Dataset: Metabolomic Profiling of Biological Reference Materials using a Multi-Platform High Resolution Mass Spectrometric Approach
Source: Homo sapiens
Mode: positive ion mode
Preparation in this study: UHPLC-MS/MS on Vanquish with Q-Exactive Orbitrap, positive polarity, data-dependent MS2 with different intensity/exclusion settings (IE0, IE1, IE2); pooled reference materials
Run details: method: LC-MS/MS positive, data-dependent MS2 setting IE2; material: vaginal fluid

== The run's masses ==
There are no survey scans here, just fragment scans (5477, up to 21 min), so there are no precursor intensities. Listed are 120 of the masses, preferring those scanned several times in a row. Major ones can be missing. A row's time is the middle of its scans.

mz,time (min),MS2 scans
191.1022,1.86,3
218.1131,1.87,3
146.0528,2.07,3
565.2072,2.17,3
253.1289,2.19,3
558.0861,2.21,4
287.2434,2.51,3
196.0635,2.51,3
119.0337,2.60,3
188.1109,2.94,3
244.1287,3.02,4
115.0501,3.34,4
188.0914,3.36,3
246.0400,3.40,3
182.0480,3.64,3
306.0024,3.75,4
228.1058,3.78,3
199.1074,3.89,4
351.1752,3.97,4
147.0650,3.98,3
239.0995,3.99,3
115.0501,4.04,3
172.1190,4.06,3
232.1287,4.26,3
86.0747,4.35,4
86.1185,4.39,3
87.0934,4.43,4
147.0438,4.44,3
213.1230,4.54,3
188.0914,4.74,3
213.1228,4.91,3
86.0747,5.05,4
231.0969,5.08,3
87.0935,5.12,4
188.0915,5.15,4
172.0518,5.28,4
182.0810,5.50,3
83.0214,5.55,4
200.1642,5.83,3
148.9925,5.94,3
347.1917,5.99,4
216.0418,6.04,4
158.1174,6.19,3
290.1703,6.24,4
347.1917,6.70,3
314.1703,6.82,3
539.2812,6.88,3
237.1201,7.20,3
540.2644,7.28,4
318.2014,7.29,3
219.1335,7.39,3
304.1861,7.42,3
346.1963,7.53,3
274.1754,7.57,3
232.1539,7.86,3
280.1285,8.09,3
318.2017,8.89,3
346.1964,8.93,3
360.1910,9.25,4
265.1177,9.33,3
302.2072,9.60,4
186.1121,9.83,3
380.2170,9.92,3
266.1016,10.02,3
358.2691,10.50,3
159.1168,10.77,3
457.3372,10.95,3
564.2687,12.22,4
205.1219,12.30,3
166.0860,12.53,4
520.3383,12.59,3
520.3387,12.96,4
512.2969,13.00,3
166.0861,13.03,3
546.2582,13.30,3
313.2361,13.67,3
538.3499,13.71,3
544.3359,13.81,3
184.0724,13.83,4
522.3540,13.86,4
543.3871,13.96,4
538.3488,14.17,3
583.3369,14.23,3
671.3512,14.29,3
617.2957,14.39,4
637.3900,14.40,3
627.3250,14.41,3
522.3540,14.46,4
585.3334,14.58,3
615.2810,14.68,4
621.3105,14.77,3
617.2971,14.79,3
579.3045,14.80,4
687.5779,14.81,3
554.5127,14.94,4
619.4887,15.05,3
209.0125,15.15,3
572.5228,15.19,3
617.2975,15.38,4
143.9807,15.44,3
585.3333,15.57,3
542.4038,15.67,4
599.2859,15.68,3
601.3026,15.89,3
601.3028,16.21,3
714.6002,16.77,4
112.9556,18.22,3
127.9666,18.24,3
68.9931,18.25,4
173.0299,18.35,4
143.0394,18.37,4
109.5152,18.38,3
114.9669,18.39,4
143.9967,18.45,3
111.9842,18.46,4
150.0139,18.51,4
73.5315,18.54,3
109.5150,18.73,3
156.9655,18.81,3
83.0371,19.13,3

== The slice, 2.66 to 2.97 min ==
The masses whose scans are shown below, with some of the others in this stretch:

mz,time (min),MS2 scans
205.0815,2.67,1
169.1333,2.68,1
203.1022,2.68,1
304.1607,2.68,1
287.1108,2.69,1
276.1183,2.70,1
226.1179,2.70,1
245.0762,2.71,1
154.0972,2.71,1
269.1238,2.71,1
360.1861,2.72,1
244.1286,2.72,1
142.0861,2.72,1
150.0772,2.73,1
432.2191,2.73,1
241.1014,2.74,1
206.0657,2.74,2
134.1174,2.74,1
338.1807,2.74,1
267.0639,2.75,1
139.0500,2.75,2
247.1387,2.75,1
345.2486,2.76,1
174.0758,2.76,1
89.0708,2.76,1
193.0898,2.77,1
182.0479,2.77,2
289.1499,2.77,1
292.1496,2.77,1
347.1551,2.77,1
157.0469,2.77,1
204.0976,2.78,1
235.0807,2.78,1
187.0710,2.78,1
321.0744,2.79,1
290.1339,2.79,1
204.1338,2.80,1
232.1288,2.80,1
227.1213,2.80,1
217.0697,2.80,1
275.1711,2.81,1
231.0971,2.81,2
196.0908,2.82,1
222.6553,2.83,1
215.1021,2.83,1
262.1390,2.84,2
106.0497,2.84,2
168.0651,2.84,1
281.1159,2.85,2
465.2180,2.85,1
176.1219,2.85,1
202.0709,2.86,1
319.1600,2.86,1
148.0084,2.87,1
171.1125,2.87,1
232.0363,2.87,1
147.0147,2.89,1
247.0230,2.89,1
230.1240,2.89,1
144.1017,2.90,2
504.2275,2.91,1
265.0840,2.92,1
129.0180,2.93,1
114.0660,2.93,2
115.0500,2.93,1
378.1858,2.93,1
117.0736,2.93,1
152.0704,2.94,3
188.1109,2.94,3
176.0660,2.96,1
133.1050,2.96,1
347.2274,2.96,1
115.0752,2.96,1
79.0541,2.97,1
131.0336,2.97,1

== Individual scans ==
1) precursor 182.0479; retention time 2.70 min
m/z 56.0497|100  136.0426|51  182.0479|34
Likely methionine sulfone, CS(=O)(=O)CCC(N)C(=O)O or a close isomer (C5H11NO4S, [M+H]+). Likely class: Carboxylic acids and derivatives.
Ranked candidates for C5H11NO4S [M+H]+: methionine sulfone, CS(=O)(=O)CCC(N)C(=O)O, p=0.43; other, p=0.57
Peaks: 56.0497 = C3H6N+ loss of C2H6O4S; 136.0426 = C4H10NO2S+ loss of CH2O2; 182.0479 = precursor

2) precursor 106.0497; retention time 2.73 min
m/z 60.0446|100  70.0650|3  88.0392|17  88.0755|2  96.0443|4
The ion is C3H8NO3+. Likely class: Carboxylic acids and derivatives.
Peaks: 60.0446 = C2H6NO+ loss of CH2O2; 88.0392 = C3H6NO2+ loss of H2O

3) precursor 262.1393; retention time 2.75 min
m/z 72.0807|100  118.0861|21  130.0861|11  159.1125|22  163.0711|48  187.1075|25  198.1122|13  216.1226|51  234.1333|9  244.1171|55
C10H20N3O5+; most likely C10H19N3O5 as [M+H]+. No structure assigned.
Ranked candidates for C10H19N3O5 [M+H]+: Val-Ser-Gly, CC(C)C(N)C(=O)NC(CO)C(=O)NCC(=O)O, p=0.16; other, p=0.84
Peaks: 72.0807 = C4H10N+ loss of C6H10N2O5; 118.0861 = C5H12NO2+ loss of C5H8N2O3; 130.0861 = C6H12NO2+ loss of C4H8N2O3; 159.1125 = C7H15N2O2+ loss of C3H5NO3; 163.0711 = C5H11N2O4+ loss of C5H9NO; 187.1075 = C8H15N2O3+ loss of C2H5NO2

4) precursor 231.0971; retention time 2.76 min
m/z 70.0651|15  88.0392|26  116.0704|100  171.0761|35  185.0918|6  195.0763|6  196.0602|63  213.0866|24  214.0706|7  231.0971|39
Likely Aspartyl-proline, NC(CC(=O)O)C(=O)N1CCCC1C(=O)O or a close isomer (C9H14N2O5, [M+H]+).
Peaks: 70.0651 = C4H8N+ loss of C5H7NO5; 88.0392 = C3H6NO2+ loss of C6H9NO3; 116.0704 = C5H10NO2+ loss of C4H5NO3; 171.0761 = C7H11N2O3+ loss of C2H4O2; 185.0918 = C8H13N2O3+ loss of CH2O2; 195.0763 = C9H11N2O3+ loss of 2 H2O; 196.0602 = C9H10NO4+ loss of H2O + NH3; 213.0866 = C9H13N2O4+ loss of H2O; 214.0706 = C9H12NO5+ loss of NH3; 231.0971 = precursor

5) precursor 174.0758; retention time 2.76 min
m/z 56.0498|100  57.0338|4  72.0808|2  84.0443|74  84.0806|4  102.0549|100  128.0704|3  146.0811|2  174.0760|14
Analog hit: 3-hydroxybutyroyl GABA | CC(O)CC(=O)NCCCC(=O)O | [M+H-H2O]+ | delta +1.9793 | +O -CH2. That gives C7H12NO4+. Treat the relationship as a lead only.
Peaks: 56.0498 = C3H6N+ loss of C4H6O4; 57.0338 = C3H5O+ loss of C4H7NO3; 72.0808 = C4H10N+ loss of C3H2O4; 84.0443 = C4H6NO+ loss of C3H6O3; 84.0806 = C5H10N+ loss of C2H2O4; 102.0549 = C4H8NO2+ loss of C3H4O2; 128.0704 = C6H10NO2+ loss of CH2O2; 174.0760 = precursor

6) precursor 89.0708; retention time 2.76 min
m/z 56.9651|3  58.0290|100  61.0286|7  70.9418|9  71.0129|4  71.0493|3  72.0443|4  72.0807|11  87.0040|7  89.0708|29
Likely 1,3-Dimethylurea, CNC(=O)NC (C3H8N2O, [M+H]+).
Ranked candidates for C3H8N2O [M+H]+: 1,3-Dimethylurea, CNC(=O)NC, p=0.77; other, p=0.23
Peaks: 58.0290 = C2H4NO+ loss of CH5N; 89.0708 = precursor

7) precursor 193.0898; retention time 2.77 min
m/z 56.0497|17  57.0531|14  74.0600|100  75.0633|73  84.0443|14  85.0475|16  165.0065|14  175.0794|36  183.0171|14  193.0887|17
Best ion formula, uncertain: C7H14NO5+. The selected precursor is its M+1 isotope peak.

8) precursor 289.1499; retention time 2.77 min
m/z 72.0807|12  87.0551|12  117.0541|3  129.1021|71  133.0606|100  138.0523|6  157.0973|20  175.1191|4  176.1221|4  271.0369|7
C11H21N4O5+; most likely C11H20N4O5 as [M+H]+. No structure assigned.
Ranked candidates for C11H20N4O5 [M+H]+: Gly-Val-Asn, CC(C)C(NC(=O)CN)C(=O)NC(CC(N)=O)C(=O)O, p=0.39; other, p=0.61
Peaks: 72.0807 = C4H10N+; 87.0551 = C3H7N2O+; 129.1021 = C6H13N2O+ loss of C5H8N2O4; 133.0606 = C4H9N2O3+ loss of C7H12N2O2; 157.0973 = C7H13N2O2+ loss of C4H8N2O3; 175.1191 = C6H15N4O2+ loss of C5H6O3

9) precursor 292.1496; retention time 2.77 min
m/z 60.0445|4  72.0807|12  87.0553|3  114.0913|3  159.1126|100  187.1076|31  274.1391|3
C11H22N3O6+; most likely C11H21N3O6 as [M+H]+. No structure assigned. Likely class: Polypeptides.
Peaks: 72.0807 = C4H10N+; 159.1126 = C7H15N2O2+ loss of C4H7NO4; 187.1076 = C8H15N2O3+ loss of C3H7NO3

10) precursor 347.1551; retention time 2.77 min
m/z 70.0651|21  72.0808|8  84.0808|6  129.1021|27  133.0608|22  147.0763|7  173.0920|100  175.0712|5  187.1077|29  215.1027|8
Best ion formula, uncertain: C13H23N4O7+.
Ranked candidates for C13H22N4O7 [M+H]+: NC(CO)C(=O)NC(CO)C(=O)N1CCCC1C(=O)NCC(=O)O (in silico), p=0.09; Ala-Glu-Gln, CC(N)C(=O)NC(CCC(=O)O)C(=O)NC(CCC(N)=O)C(=O)O, p=0.04; other, p=0.87
Peaks: 70.0651 = C4H8N+; 72.0808 = C4H10N+; 84.0808 = C5H10N+; 129.1021 = C6H13N2O+; 133.0608 = C4H9N2O3+; 147.0763 = C5H11N2O3+; 173.0920 = C7H13N2O3+ loss of C6H10N2O4; 175.0712 = C6H11N2O4+ loss of C7H12N2O3; 187.1077 = C8H15N2O3+ loss of C5H8N2O4; 215.1027 = C9H15N2O4+ loss of C4H8N2O3

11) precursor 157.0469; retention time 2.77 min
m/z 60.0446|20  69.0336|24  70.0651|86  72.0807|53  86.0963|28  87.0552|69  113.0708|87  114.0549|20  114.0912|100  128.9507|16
Fragments with one fitting formula: 87.0552 C3H7N2O+.

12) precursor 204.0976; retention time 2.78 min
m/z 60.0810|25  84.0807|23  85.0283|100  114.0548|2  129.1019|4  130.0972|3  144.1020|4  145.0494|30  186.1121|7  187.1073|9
Best ion formula, uncertain: C7H14N3O4+. This ion alone may not settle the call.
Peaks: 60.0810 = C3H10N+ loss of C4H4N2O4; 84.0807 = C5H10N+ loss of C2H4N2O4; 85.0283 = C4H5O2+ loss of C3H9N3O2; 145.0494 = C6H9O4+ loss of CH5N3

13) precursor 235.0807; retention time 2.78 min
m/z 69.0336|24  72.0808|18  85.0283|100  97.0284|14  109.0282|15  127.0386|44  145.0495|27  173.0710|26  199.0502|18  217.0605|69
Fragments with one fitting formula: 145.0495 C6H9O4+, 127.0386 C6H7O3+, 97.0284 C5H5O2+, 85.0283 C4H5O2+, 72.0808 C4H10N+, 69.0336 C4H5O+.

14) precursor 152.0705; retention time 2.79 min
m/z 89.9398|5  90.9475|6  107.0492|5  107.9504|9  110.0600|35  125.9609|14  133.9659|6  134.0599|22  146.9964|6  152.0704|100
C8H10NO2+; most likely C8H9NO2 as [M+H]+. No structure assigned.
Ranked candidates for C8H9NO2 [M+H]+: Acetaminophen, CC(=O)Nc1ccc(O)cc1, p=0.45; 1-(5-amino-2-hydroxyphenyl)ethanone, CC(=O)c1cc(N)ccc1O, p=0.11; other, p=0.44
Peaks: 107.0492 = C7H7O+ loss of CH3NO; 110.0600 = C6H8NO+ loss of C2H2O; 134.0599 = C8H8NO+ loss of H2O; 152.0704 = precursor

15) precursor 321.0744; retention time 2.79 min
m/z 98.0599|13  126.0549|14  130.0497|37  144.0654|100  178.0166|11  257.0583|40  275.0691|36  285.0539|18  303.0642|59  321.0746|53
C11H17N2O7S+; most likely C11H16N2O7S as [M+H]+. No structure assigned. Likely class: Carboxylic acids and derivatives.
Peaks: 98.0599 = C5H8NO+; 126.0549 = C6H8NO2+ loss of C5H9NO5S; 130.0497 = C5H8NO3+ loss of C6H9NO4S; 144.0654 = C6H10NO3+ loss of C5H7NO4S; 178.0166 = C5H8NO4S+ loss of C6H9NO3; 257.0583 = C10H13N2O4S+ loss of CH2O2 + H2O; 275.0691 = C10H15N2O5S+ loss of CH2O2; 285.0539 = C11H13N2O5S+ loss of 2 H2O; 303.0642 = C11H15N2O6S+ loss of H2O; 321.0746 = precursor

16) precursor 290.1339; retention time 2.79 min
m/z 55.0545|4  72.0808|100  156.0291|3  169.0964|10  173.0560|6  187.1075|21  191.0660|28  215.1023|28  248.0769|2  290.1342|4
Tentatively Val-Asp-Gly, CC(C)C(N)C(=O)NC(CC(=O)O)C(=O)NCC(=O)O or a related isomer (C11H19N3O6, [M+H]+).
Peaks: 72.0808 = C4H10N+; 169.0964 = C8H13N2O2+ loss of C3H7NO4; 173.0560 = C6H9N2O4+ loss of C5H11NO2; 187.1075 = C8H15N2O3+ loss of C3H5NO3; 191.0660 = C6H11N2O5+ loss of C5H9NO; 215.1023 = C9H15N2O4+ loss of C2H5NO2; 290.1342 = precursor

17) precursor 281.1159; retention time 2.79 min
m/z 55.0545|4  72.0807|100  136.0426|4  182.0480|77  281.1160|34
C10H21N2O5S+; most likely C10H20N2O5S as [M+H]+. No structure assigned. Likely class: Carboxylic acids and derivatives.
Ranked candidates for C10H20N2O5S [M+H]+: CC(C)C(N)C(=O)NC(CCS(C)(=O)=O)C(=O)O (in silico), p=0.09; 2-(2-aminopentanoylamino)-4-methylsulfonylbutanoic acid, CCCC(N)C(=O)NC(CCS(C)(=O)=O)C(=O)O, p=0.06; other, p=0.85
Peaks: 55.0545 = C4H7+; 72.0807 = C4H10N+; 182.0480 = C5H12NO4S+ loss of C5H9NO; 281.1160 = precursor

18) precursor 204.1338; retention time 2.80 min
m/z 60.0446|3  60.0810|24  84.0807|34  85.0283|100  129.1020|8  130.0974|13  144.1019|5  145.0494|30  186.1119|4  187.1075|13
The ion is C8H18N3O3+.
Peaks: 60.0810 = C3H10N+ loss of C5H8N2O3; 84.0807 = C5H10N+ loss of C3H8N2O3; 85.0283 = C4H5O2+ loss of C4H13N3O; 129.1020 = C6H13N2O+ loss of C2H5NO2; 130.0974 = C5H12N3O+ loss of C3H6O2; 144.1019 = C7H14NO2+ loss of CH4N2O; 187.1075 = C8H15N2O3+ loss of NH3

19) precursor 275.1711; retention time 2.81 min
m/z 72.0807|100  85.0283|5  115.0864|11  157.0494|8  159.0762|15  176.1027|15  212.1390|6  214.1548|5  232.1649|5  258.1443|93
Likely CC(C)C(NC(=O)C(N)CCCNC(N)=O)C(=O)O or a close isomer (C11H22N4O4, [M+H]+). Likely class: Carboxylic acids and derivatives.
Peaks: 72.0807 = C4H10N+; 85.0283 = C4H5O2+ loss of C7H18N4O2; 115.0864 = C5H11N2O+ loss of C6H12N2O3; 157.0494 = C7H9O4+ loss of C4H14N4; 159.0762 = C6H11N2O3+ loss of C5H12N2O; 176.1027 = C6H14N3O3+ loss of C5H9NO; 212.1390 = C10H18N3O2+ loss of CH5NO2; 214.1548 = C10H20N3O2+ loss of CH3NO2; 232.1649 = C10H22N3O3+ loss of HNCO; 258.1443 = C11H20N3O4+ loss of NH3

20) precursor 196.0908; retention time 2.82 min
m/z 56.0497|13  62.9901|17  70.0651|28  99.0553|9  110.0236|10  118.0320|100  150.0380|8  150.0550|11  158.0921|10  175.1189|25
Fragments with one fitting formula: 158.0921 C6H12N3O2+, 70.0651 C4H8N+, 56.0497 C3H6N+.

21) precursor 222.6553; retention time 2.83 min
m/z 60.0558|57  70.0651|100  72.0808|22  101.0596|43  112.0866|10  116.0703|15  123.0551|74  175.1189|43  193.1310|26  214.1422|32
No annotation.

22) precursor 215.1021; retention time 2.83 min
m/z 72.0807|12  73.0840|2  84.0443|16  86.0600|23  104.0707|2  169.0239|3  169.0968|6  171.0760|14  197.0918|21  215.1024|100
The ion is C9H15N2O4+.
Peaks: 72.0807 = C4H10N+ loss of C5H5NO4; 84.0443 = C4H6NO+ loss of C5H9NO3; 86.0600 = C4H8NO+ loss of C5H7NO3; 104.0707 = C4H10NO2+ loss of C5H5NO2; 169.0968 = C8H13N2O2+ loss of CH2O2; 171.0760 = C7H11N2O3+ loss of C2H4O; 197.0918 = C9H13N2O3+ loss of H2O; 215.1024 = precursor

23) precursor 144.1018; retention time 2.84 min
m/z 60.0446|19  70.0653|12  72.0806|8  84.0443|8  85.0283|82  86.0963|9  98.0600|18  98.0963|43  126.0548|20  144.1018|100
The ion is C7H14NO2+.
Peaks: 60.0446 = C2H6NO+ loss of C5H8O; 70.0653 = C4H8N+ loss of C3H6O2; 72.0806 = C4H10N+ loss of C3H4O2; 84.0443 = C4H6NO+ loss of C3H8O; 85.0283 = C4H5O2+ loss of C3H9N; 86.0963 = C5H12N+ loss of C2H2O2; 98.0600 = C5H8NO+ loss of C2H6O; 98.0963 = C6H12N+ loss of CH2O2; 144.1018 = precursor

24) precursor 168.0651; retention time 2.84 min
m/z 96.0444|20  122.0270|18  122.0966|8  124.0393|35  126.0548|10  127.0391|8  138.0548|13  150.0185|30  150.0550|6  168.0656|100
C8H10NO3+; most likely C8H9NO3 as [M+H]+. No structure assigned.
Peaks: 96.0444 = C5H6NO+ loss of C3H4O2; 124.0393 = C6H6NO2+ loss of C2H4O; 126.0548 = C6H8NO2+ loss of C2H2O; 127.0391 = C6H7O3+ loss of C2H3N; 138.0548 = C7H8NO2+ loss of CH2O; 150.0550 = C8H8NO2+ loss of H2O; 168.0656 = precursor

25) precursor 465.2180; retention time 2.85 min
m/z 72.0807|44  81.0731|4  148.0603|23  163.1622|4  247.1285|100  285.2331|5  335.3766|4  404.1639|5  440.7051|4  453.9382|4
Best ion formula, uncertain: C18H33N4O10+.
Peaks: 72.0807 = C4H10N+; 148.0603 = C5H10NO4+; 247.1285 = C10H19N2O5+

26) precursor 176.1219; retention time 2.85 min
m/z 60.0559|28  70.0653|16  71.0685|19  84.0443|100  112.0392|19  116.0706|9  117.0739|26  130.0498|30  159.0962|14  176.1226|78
[M+H]+ of C6H14N4O2; best candidate, uncertain: Arginine, NC(N)=NCCCC(N)C(=O)O. The selected precursor is its M+1 isotope peak.

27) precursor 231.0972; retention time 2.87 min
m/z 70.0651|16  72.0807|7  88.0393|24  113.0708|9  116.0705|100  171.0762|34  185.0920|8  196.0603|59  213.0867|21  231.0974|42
Likely Aspartyl-proline, NC(CC(=O)O)C(=O)N1CCCC1C(=O)O or a close isomer (C9H14N2O5, [M+H]+).
Peaks: 70.0651 = C4H8N+ loss of C5H7NO5; 72.0807 = C4H10N+ loss of C5H5NO5; 88.0393 = C3H6NO2+ loss of C6H9NO3; 113.0708 = C5H9N2O+ loss of C4H6O4; 116.0705 = C5H10NO2+ loss of C4H5NO3; 171.0762 = C7H11N2O3+ loss of C2H4O2; 185.0920 = C8H13N2O3+ loss of CH2O2; 196.0603 = C9H10NO4+ loss of H2O + NH3; 213.0867 = C9H13N2O4+ loss of H2O; 231.0974 = precursor

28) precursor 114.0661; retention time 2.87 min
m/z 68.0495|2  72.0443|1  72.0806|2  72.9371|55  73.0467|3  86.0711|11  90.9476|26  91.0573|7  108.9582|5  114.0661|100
The ion is C4H8N3O+. A better scan would help confirm this.

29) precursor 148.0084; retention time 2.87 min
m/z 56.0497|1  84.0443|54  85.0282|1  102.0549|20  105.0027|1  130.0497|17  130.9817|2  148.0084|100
No confident match or formula.

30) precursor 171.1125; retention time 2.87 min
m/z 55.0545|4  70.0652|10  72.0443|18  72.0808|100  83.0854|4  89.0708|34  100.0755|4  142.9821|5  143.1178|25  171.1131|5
The ion is C8H15N2O2+. Likely class: Carboxylic acids and derivatives.
Peaks: 55.0545 = C4H7+ loss of C4H8N2O2; 70.0652 = C4H8N+ loss of C4H7NO2; 72.0443 = C3H6NO+ loss of C5H9NO; 72.0808 = C4H10N+ loss of C4H5NO2; 83.0854 = C6H11+ loss of C2H4N2O2; 89.0708 = C3H9N2O+ loss of C5H6O; 143.1178 = C7H15N2O+ loss of CO; 171.1131 = precursor

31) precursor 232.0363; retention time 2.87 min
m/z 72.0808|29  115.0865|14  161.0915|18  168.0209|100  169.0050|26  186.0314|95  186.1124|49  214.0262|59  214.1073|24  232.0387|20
Neutral losses: H2O to 214.0262, CH2O2 to 186.0314, CH2O2 + H2O to 168.0209. Ranked ion formulas (unconfirmed): C8H11NO5P+ 0.83; C9H11ClNO4+ 0.11. The first would be C8H10NO5P as [M+H]+. Under C8H11NO5P+: fragment formulas: 214.0262 C8H9NO4P+, 186.0314 C7H9NO3P+, 169.0050 C7H6O3P+.

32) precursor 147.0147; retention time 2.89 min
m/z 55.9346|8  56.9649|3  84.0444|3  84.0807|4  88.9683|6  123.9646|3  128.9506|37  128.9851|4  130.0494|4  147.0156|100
Likely inorganic or metal-containing ion.

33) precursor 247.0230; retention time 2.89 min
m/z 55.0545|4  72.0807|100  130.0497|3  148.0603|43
Not annotated.

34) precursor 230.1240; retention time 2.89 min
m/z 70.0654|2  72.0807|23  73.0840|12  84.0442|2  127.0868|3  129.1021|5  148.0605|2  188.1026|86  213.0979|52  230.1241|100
The ion is C8H16N5O3+.
Peaks: 72.0807 = C4H10N+ loss of C4H6N4O3; 129.1021 = C6H13N2O+ loss of C2H3N3O2; 188.1026 = C7H14N3O3+ loss of CH2N2; 213.0979 = C8H13N4O3+ loss of NH3; 230.1241 = precursor

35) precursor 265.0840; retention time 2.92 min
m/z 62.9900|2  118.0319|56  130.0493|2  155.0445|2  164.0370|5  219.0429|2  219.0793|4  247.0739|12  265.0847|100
C9H17N2O5S+; most likely C9H16N2O5S as [M+H]+. No structure assigned. Likely class: Carboxylic acids and derivatives.
Peaks: 118.0319 = C4H8NOS+ loss of C5H9NO4; 164.0370 = C5H10NO3S+ loss of C4H7NO2; 219.0793 = C8H15N2O3S+ loss of CH2O2; 247.0739 = C9H15N2O4S+ loss of H2O; 265.0847 = precursor

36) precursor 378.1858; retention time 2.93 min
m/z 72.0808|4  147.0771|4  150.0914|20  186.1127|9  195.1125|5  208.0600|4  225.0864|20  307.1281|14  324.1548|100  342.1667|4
Neutral losses: 3 H2O to 324.1548. Fragments with one fitting formula: 150.0914 C9H12NO+. Ranked ion formulas (unconfirmed): C15H28N3O8+ 0.14.

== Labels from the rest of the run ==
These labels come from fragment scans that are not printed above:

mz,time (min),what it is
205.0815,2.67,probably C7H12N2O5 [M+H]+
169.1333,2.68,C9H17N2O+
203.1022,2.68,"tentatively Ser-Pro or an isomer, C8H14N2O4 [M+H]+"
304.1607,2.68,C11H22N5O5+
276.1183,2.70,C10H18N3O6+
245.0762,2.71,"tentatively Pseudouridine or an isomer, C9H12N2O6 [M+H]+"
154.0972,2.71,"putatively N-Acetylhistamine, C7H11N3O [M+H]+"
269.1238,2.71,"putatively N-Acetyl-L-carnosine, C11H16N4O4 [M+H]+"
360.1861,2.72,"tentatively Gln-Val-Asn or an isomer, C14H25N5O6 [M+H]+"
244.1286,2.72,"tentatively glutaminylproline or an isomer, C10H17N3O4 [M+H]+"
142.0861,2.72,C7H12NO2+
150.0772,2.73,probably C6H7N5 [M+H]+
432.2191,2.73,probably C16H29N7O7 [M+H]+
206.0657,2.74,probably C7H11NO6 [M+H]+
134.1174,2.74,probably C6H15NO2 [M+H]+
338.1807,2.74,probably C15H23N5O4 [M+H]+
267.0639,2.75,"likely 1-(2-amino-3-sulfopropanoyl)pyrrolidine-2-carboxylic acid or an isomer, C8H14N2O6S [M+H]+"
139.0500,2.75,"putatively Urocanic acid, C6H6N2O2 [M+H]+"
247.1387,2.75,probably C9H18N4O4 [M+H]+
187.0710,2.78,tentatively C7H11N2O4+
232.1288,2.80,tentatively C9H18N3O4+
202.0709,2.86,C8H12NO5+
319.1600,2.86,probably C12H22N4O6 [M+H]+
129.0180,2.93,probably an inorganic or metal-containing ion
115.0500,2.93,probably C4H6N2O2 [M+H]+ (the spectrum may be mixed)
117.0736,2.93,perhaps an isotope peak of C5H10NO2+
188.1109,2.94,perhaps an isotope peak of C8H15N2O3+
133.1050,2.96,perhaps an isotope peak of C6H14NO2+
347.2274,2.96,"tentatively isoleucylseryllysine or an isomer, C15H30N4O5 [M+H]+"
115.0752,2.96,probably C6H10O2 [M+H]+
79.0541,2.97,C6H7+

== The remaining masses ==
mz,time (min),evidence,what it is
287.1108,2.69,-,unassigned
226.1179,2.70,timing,probably [M+H-H2O]+ of the molecule that gives 244.1286 (tentatively glutaminylproline or an isomer)
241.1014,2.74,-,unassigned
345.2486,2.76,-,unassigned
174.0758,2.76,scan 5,C7H12NO4+
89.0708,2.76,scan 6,"likely 1,3-Dimethylurea, C3H8N2O [M+H]+"
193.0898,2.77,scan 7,perhaps an isotope peak of C7H14NO5+
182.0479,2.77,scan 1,"likely methionine sulfone or an isomer, C5H11NO4S [M+H]+"
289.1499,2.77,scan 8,probably C11H20N4O5 [M+H]+
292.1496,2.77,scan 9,probably C11H21N3O6 [M+H]+
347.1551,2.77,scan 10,tentatively C13H23N4O7+
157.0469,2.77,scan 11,unassigned
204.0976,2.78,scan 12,tentatively C7H14N3O4+
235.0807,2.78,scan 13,unassigned
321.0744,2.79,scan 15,probably C11H16N2O7S [M+H]+
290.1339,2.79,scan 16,"tentatively Val-Asp-Gly or an isomer, C11H19N3O6 [M+H]+"
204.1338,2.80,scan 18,C8H18N3O3+
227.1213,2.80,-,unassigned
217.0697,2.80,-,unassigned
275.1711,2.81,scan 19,"likely CC(C)C(NC(=O)C(N)CCCNC(N)=O)C(=O)O or an isomer, C11H22N4O4 [M+H]+"
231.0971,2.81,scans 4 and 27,"likely Aspartyl-proline or an isomer, C9H14N2O5 [M+H]+"
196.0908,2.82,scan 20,unassigned
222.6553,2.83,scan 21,unassigned
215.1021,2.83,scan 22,C9H15N2O4+
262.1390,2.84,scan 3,probably C10H19N3O5 [M+H]+
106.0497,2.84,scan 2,C3H8NO3+
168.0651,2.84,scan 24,probably C8H9NO3 [M+H]+
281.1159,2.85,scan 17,probably C10H20N2O5S [M+H]+
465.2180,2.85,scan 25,tentatively C18H33N4O10+
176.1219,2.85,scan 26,perhaps an isotope peak of C6H15N4O2+
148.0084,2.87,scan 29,unassigned
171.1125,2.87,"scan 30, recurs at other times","C8H15N2O2+ (perhaps background, or a peak's tail)"
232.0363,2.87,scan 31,unassigned
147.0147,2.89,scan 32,probably an inorganic or metal-containing ion
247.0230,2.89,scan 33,unassigned
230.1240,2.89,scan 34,C8H16N5O3+
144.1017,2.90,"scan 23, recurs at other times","C7H14NO2+ (perhaps background, or a peak's tail)"
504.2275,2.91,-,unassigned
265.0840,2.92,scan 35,probably C9H16N2O5S [M+H]+
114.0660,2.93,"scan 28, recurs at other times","probably C4H8N3O+ (perhaps background, or a peak's tail)"
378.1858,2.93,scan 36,unassigned
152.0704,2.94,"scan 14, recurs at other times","probably C8H9NO2 [M+H]+ (perhaps background, or a peak's tail)"
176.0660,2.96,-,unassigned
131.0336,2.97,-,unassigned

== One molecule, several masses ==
- At 2.72 min, 2 masses probably come from one molecule, tentatively glutaminylproline or an isomer (C10H17N3O4): 244.1286 [M+H]+ and 226.1179 [M+H-H2O]+.